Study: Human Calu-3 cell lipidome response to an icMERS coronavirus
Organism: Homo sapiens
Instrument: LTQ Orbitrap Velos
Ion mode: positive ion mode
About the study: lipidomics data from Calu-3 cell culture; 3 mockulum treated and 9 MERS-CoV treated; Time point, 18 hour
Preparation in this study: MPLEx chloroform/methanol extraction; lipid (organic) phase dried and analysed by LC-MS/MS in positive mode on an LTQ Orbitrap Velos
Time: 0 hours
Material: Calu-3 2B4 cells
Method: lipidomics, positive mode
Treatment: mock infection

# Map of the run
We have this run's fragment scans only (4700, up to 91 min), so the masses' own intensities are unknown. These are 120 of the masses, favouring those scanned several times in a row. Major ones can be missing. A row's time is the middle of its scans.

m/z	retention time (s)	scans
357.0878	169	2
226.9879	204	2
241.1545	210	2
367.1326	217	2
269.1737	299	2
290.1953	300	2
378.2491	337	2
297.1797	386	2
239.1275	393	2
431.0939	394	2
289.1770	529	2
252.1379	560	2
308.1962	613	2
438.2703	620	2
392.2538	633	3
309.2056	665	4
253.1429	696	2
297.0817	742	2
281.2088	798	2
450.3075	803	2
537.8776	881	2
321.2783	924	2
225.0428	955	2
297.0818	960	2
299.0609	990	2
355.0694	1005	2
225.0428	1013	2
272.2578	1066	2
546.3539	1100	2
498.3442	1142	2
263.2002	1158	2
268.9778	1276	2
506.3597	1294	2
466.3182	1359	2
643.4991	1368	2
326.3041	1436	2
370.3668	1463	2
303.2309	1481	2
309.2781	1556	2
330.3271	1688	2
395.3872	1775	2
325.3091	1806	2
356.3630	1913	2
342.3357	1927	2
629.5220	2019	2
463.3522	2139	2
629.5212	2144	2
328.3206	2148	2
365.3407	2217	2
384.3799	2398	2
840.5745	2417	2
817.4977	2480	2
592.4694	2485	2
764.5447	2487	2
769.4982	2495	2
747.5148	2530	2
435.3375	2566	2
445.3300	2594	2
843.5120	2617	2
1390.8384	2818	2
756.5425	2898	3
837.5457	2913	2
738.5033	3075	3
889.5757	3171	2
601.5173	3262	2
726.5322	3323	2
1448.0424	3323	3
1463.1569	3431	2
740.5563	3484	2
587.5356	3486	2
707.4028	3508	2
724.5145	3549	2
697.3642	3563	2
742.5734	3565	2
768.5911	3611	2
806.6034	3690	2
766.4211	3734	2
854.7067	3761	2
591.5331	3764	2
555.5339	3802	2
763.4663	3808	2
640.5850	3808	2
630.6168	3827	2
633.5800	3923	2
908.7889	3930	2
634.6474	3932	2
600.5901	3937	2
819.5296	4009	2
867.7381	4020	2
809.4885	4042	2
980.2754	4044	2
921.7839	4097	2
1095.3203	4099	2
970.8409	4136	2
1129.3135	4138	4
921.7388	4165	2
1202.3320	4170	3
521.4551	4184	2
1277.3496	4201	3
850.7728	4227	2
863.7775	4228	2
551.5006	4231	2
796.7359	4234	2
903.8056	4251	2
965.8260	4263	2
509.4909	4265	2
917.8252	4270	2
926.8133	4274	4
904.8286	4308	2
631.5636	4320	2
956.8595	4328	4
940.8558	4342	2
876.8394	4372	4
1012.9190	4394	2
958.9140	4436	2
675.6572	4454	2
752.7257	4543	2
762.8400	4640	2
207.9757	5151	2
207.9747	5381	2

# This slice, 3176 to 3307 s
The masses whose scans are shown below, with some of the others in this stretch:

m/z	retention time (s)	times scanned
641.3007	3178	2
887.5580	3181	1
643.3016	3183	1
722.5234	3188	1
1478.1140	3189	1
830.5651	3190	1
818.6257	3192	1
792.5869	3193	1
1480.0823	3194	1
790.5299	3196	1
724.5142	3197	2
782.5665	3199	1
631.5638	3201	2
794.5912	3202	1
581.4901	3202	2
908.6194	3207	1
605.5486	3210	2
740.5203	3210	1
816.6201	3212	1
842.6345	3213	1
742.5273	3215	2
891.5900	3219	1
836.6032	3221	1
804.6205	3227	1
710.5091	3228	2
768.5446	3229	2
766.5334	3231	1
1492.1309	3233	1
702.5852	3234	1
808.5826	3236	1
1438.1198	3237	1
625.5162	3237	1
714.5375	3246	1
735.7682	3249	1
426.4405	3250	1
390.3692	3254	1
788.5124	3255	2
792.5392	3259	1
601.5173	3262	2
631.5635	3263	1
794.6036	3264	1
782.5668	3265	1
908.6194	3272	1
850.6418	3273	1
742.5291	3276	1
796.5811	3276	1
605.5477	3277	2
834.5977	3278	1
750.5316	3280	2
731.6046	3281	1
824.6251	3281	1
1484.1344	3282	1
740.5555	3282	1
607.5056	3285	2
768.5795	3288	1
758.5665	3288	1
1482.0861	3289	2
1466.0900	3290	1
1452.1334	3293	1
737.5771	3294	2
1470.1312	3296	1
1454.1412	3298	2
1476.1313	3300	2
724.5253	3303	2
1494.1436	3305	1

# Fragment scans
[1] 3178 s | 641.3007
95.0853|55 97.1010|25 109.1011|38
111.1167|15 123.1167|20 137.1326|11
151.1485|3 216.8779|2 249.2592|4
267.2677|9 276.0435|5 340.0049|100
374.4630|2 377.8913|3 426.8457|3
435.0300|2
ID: Small ions: 137.1326 C10H17+, 123.1167 C9H15+, 111.1167 C8H15+, 109.1011 C8H13+, 97.1010 C7H13+, 95.0853 C7H11+.

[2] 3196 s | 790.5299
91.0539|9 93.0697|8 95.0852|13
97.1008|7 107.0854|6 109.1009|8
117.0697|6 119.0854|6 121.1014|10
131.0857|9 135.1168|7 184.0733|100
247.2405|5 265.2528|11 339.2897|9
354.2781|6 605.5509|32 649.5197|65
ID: Tentative composition C43H78NNaO8P+. This scan alone may not settle the call. Confidence 0.57.
Peak formulas, by exact mass: 91.0539 C7H7+; 93.0697 C7H9+; 95.0852 C7H11+; 97.1008 C7H13+; 107.0854 C8H11+; 109.1009 C8H13+; 117.0697 C9H9+; 119.0854 C9H11+; 121.1014 C9H13+; 131.0857 C10H11+; 135.1168 C10H15+; 265.2528 C18H33O+; 339.2897 C21H39O3+

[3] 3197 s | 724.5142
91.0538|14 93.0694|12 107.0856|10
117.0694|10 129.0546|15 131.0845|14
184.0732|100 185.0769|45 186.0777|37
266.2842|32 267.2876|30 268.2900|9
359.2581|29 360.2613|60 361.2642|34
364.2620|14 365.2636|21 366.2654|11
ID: Tentative composition C41H73NO7P+. The selected precursor is its M+2 isotope peak. Confidence 0.71.

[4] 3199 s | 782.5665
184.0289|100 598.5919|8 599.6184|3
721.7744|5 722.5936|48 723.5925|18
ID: The ion is C44H81NO8P+. Confidence 0.94.
Peak formulas, by exact mass: 184.0289 C8H9O3P+•; 598.5919 C41H76NO+

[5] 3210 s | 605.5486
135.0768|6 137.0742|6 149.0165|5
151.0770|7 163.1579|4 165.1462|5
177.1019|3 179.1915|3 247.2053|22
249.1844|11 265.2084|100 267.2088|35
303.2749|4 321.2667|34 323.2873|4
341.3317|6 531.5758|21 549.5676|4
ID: Tentative composition C39H73O4+. This scan alone may not settle the call.

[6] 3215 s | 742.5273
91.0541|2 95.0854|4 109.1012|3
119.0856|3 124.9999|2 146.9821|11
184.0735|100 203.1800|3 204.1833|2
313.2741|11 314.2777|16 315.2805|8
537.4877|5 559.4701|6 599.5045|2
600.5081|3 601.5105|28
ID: Tentative composition C41H75NO8P+. The selected precursor is its M+2 isotope peak. Confidence 0.70.

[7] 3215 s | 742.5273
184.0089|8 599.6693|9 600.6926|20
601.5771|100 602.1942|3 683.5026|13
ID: Tentative composition C41H75NO8P+. The selected precursor is its M+2 isotope peak. Confidence 0.74.

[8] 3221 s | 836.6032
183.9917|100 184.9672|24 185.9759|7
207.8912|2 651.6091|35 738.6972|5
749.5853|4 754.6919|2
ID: Tentative composition C48H85NO8P+. The selected precursor is its M+2 isotope peak. Confidence 0.60.

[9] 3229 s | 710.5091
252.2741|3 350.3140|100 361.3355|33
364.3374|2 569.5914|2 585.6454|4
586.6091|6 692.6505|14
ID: The ion is C40H73NO7P+. This scan alone may not settle the call. Some main peaks are unassigned, so the spectrum may be mixed.

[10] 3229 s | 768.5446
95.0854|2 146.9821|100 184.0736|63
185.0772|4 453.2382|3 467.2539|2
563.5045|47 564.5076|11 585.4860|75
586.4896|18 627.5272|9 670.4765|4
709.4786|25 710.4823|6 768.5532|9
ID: Tentative composition C41H80NNaO8P+. Confidence 0.74.
Peak formulas, by exact mass: 146.9821 C2H5NaO4P+; 563.5045 C36H67O4+; 709.4786 C38H71NaO8P+; 768.5532 precursor

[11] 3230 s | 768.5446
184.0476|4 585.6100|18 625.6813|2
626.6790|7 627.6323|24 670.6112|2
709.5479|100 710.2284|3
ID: Tentative composition C43H77NO8P+. The selected precursor is its M+2 isotope peak.

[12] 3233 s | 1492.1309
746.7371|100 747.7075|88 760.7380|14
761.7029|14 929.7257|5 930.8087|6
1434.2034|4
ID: Tentative composition C82H161N2O16P2+. This ion alone may not settle the call. Some main peaks are unassigned, so the spectrum may be mixed.

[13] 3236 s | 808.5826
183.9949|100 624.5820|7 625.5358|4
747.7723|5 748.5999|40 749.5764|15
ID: C46H83NO8P+; most likely C46H82NO8P as [M+H]+. No structure assigned. This scan alone may not settle the call. Confidence 0.78.

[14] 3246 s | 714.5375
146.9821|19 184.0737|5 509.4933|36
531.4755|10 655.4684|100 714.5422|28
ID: Likely the lipid PC O-30:0 (C38H78NO7P, [M+Na]+). Confidence 0.89.
Peak formulas, by exact mass: 146.9821 C2H5NaO4P+; 509.4933 C33H65O3+; 655.4684 C35H69NaO7P+; 714.5422 precursor

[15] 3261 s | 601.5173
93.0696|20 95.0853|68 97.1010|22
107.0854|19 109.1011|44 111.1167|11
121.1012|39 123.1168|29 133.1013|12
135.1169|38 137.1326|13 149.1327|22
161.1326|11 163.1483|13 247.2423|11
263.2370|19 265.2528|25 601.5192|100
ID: C39H69O4+; most likely C39H70O5 as [M+H-H2O]+. No structure assigned. Confidence 0.84.
Peak formulas, by exact mass: 93.0696 C7H9+; 95.0853 C7H11+; 97.1010 C7H13+; 107.0854 C8H11+; 109.1011 C8H13+; 111.1167 C8H15+; 121.1012 C9H13+; 123.1168 C9H15+; 133.1013 C10H13+; 135.1169 C10H15+; 137.1326 C10H17+; 149.1327 C11H17+; 161.1326 C12H17+; 163.1483 C12H19+; 247.2423 C18H31+; 263.2370 C18H31O+; 265.2528 C18H33O+; 601.5192 precursor

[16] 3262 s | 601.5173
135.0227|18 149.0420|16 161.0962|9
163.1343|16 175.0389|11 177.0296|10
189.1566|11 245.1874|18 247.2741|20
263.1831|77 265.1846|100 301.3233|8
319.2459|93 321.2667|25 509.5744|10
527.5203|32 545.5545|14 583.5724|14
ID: Tentative composition C39H69O4+. This scan alone may not settle the call.

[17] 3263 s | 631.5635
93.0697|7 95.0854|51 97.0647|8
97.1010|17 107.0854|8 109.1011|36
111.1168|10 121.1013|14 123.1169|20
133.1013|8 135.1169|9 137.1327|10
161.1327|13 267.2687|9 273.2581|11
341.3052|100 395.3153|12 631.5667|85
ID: C41H75O4+; most likely C41H76O5 as [M+H-H2O]+. No structure assigned. Confidence 0.91. Class: Glycerolipids.
Peak formulas, by exact mass: 93.0697 C7H9+; 95.0854 C7H11+; 97.0647 C6H9O+; 97.1010 C7H13+; 107.0854 C8H11+; 109.1011 C8H13+; 111.1168 C8H15+; 121.1013 C9H13+; 123.1169 C9H15+; 133.1013 C10H13+; 135.1169 C10H15+; 137.1327 C10H17+; 161.1327 C12H17+; 267.2687 C18H35O+; 273.2581 C20H33+; 341.3052 C21H41O3+; 395.3153 C24H43O4+; 631.5667 precursor

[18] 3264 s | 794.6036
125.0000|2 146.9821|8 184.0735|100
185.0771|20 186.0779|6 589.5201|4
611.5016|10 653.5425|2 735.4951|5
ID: Likely the lipid PC O-38:5 (C46H84NO7P, [M+H]+). Confidence 0.84.
Peak formulas, by exact mass: 184.0735 C5H15NO4P+

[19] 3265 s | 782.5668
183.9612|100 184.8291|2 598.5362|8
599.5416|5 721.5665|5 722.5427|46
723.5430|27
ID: The ion is C44H81NO8P+. This scan alone may not settle the call. Some main peaks are unassigned, so the spectrum may be mixed.

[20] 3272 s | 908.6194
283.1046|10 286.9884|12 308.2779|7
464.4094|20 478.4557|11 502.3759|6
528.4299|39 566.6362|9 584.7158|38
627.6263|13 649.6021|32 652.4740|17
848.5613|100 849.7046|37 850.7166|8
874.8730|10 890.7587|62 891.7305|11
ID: Tentative composition C47H91NO13P+.

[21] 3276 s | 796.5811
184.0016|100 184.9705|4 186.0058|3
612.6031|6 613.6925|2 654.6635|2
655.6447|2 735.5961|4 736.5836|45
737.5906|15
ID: Tentative composition C45H83NO8P+.
Peak formulas, by exact mass: 184.0016 C3H7NO6P+

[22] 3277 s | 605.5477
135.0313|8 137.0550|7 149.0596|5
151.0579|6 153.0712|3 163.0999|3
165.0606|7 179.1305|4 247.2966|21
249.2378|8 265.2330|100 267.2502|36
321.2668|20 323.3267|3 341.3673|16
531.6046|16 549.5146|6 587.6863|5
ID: The ion is C39H73O4+. This scan alone may not settle the call.

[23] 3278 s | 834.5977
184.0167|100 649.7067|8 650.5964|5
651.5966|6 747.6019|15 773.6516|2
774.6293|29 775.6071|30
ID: Likely the lipid PC 40:6 (C48H84NO8P, [M+H]+). This scan alone may not settle the call. Confidence 0.74.
Peak formulas, by exact mass: 184.0167 C7H7NO3P+

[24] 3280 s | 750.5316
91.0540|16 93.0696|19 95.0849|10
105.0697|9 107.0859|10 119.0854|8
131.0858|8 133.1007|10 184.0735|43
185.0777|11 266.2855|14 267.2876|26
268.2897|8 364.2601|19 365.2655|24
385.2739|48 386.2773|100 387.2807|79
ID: Small ions: 133.1007 C10H13+, 131.0858 C10H11+, 119.0854 C9H11+, 107.0859 C8H11+, 105.0697 C8H9+, 95.0849 C7H11+, 93.0696 C7H9+, 91.0540 C7H7+. Possible markers: 91.0540 (benzyl or tropylium).

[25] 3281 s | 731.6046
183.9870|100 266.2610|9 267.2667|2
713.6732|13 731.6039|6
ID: The ion is C41H84N2O6P+. This scan alone may not settle the call.

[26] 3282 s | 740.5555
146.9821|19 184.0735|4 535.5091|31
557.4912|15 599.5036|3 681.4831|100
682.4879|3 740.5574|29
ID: A weak lead: PC O-32:1, C40H80NO7P, [M+Na]+. Confidence 0.55.
Peak formulas, by exact mass: 146.9821 C2H5NaO4P+; 681.4831 C37H71NaO7P+; 740.5574 precursor

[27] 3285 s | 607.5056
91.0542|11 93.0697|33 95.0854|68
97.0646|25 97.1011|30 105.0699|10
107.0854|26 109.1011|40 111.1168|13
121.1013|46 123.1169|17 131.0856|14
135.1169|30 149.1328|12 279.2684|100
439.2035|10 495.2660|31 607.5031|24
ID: Tentative composition C41H67O3+.
Peak formulas, by exact mass: 91.0542 C7H7+; 93.0697 C7H9+; 95.0854 C7H11+; 97.0646 C6H9O+; 97.1011 C7H13+; 105.0699 C8H9+; 107.0854 C8H11+; 109.1011 C8H13+; 111.1168 C8H15+; 121.1013 C9H13+; 123.1169 C9H15+; 131.0856 C10H11+; 135.1169 C10H15+; 149.1328 C11H17+; 279.2684 C19H35O+; 607.5031 precursor

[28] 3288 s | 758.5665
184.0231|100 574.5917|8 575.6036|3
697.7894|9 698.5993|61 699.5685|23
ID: Tentative composition C42H81NO8P+.

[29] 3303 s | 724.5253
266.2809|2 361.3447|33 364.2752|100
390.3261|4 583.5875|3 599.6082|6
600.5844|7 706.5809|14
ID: Tentative composition C41H75NO7P+. This scan alone may not settle the call. Confidence 0.82.

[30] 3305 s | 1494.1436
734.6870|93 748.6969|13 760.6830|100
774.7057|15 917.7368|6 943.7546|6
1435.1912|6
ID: Tentative composition C80H164N2NaO16P2+. This ion alone may not settle the call. Some main peaks are unassigned, so the spectrum may be mixed.

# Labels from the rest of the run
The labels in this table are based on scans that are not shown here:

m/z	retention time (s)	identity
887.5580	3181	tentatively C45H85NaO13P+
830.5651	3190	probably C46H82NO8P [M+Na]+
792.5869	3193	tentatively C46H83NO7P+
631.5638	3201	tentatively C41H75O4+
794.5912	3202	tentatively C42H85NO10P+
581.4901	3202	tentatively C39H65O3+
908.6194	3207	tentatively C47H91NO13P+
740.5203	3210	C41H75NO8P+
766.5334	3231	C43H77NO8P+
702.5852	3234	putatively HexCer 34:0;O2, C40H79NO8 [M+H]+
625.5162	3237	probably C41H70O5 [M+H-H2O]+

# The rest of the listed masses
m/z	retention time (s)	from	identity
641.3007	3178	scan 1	unassigned
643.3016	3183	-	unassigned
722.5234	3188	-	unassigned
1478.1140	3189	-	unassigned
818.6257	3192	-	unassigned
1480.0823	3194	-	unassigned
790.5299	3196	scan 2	tentatively C43H78NNaO8P+
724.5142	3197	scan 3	perhaps an isotope peak of C41H73NO7P+
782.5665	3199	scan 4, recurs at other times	C44H81NO8P+ (perhaps background, or a peak's tail)
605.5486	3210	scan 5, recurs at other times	tentatively C39H73O4+ (perhaps background, or a peak's tail)
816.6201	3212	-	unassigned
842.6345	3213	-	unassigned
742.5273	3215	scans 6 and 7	perhaps an isotope peak of C41H75NO8P+
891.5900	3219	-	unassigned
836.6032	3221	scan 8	perhaps an isotope peak of C48H85NO8P+
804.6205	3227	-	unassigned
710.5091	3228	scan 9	probably C40H73NO7P+ (the spectrum may be mixed)
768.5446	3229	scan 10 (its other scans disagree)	tentatively C41H80NNaO8P+
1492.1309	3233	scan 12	tentatively C82H161N2O16P2+ (the spectrum may be mixed)
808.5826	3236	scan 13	probably C46H82NO8P [M+H]+
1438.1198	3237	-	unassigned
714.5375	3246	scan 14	likely PC O-30:0, C38H78NO7P [M+Na]+
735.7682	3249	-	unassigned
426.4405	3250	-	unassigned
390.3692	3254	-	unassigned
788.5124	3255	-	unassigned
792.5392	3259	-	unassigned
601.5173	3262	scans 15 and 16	probably C39H70O5 [M+H-H2O]+
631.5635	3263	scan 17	probably C41H76O5 [M+H-H2O]+
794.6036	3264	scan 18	likely PC O-38:5, C46H84NO7P [M+H]+
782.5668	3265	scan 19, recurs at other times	probably C44H81NO8P+ (the spectrum may be mixed) (perhaps background, or a peak's tail)
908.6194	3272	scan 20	tentatively C47H91NO13P+
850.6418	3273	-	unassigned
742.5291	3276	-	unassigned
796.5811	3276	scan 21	tentatively C45H83NO8P+
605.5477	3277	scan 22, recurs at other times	probably C39H73O4+ (perhaps background, or a peak's tail)
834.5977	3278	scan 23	likely PC 40:6, C48H84NO8P [M+H]+
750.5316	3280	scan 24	unassigned
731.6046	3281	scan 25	probably C41H84N2O6P+
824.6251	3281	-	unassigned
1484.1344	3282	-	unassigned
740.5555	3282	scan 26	tentatively PC O-32:1, C40H80NO7P [M+Na]+
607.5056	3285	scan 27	tentatively C41H67O3+
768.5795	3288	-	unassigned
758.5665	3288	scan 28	tentatively C42H81NO8P+
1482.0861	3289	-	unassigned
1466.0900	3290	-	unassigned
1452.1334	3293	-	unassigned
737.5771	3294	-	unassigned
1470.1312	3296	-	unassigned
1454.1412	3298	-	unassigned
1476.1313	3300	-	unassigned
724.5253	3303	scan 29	tentatively C41H75NO7P+
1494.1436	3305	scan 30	tentatively C80H164N2NaO16P2+ (the spectrum may be mixed)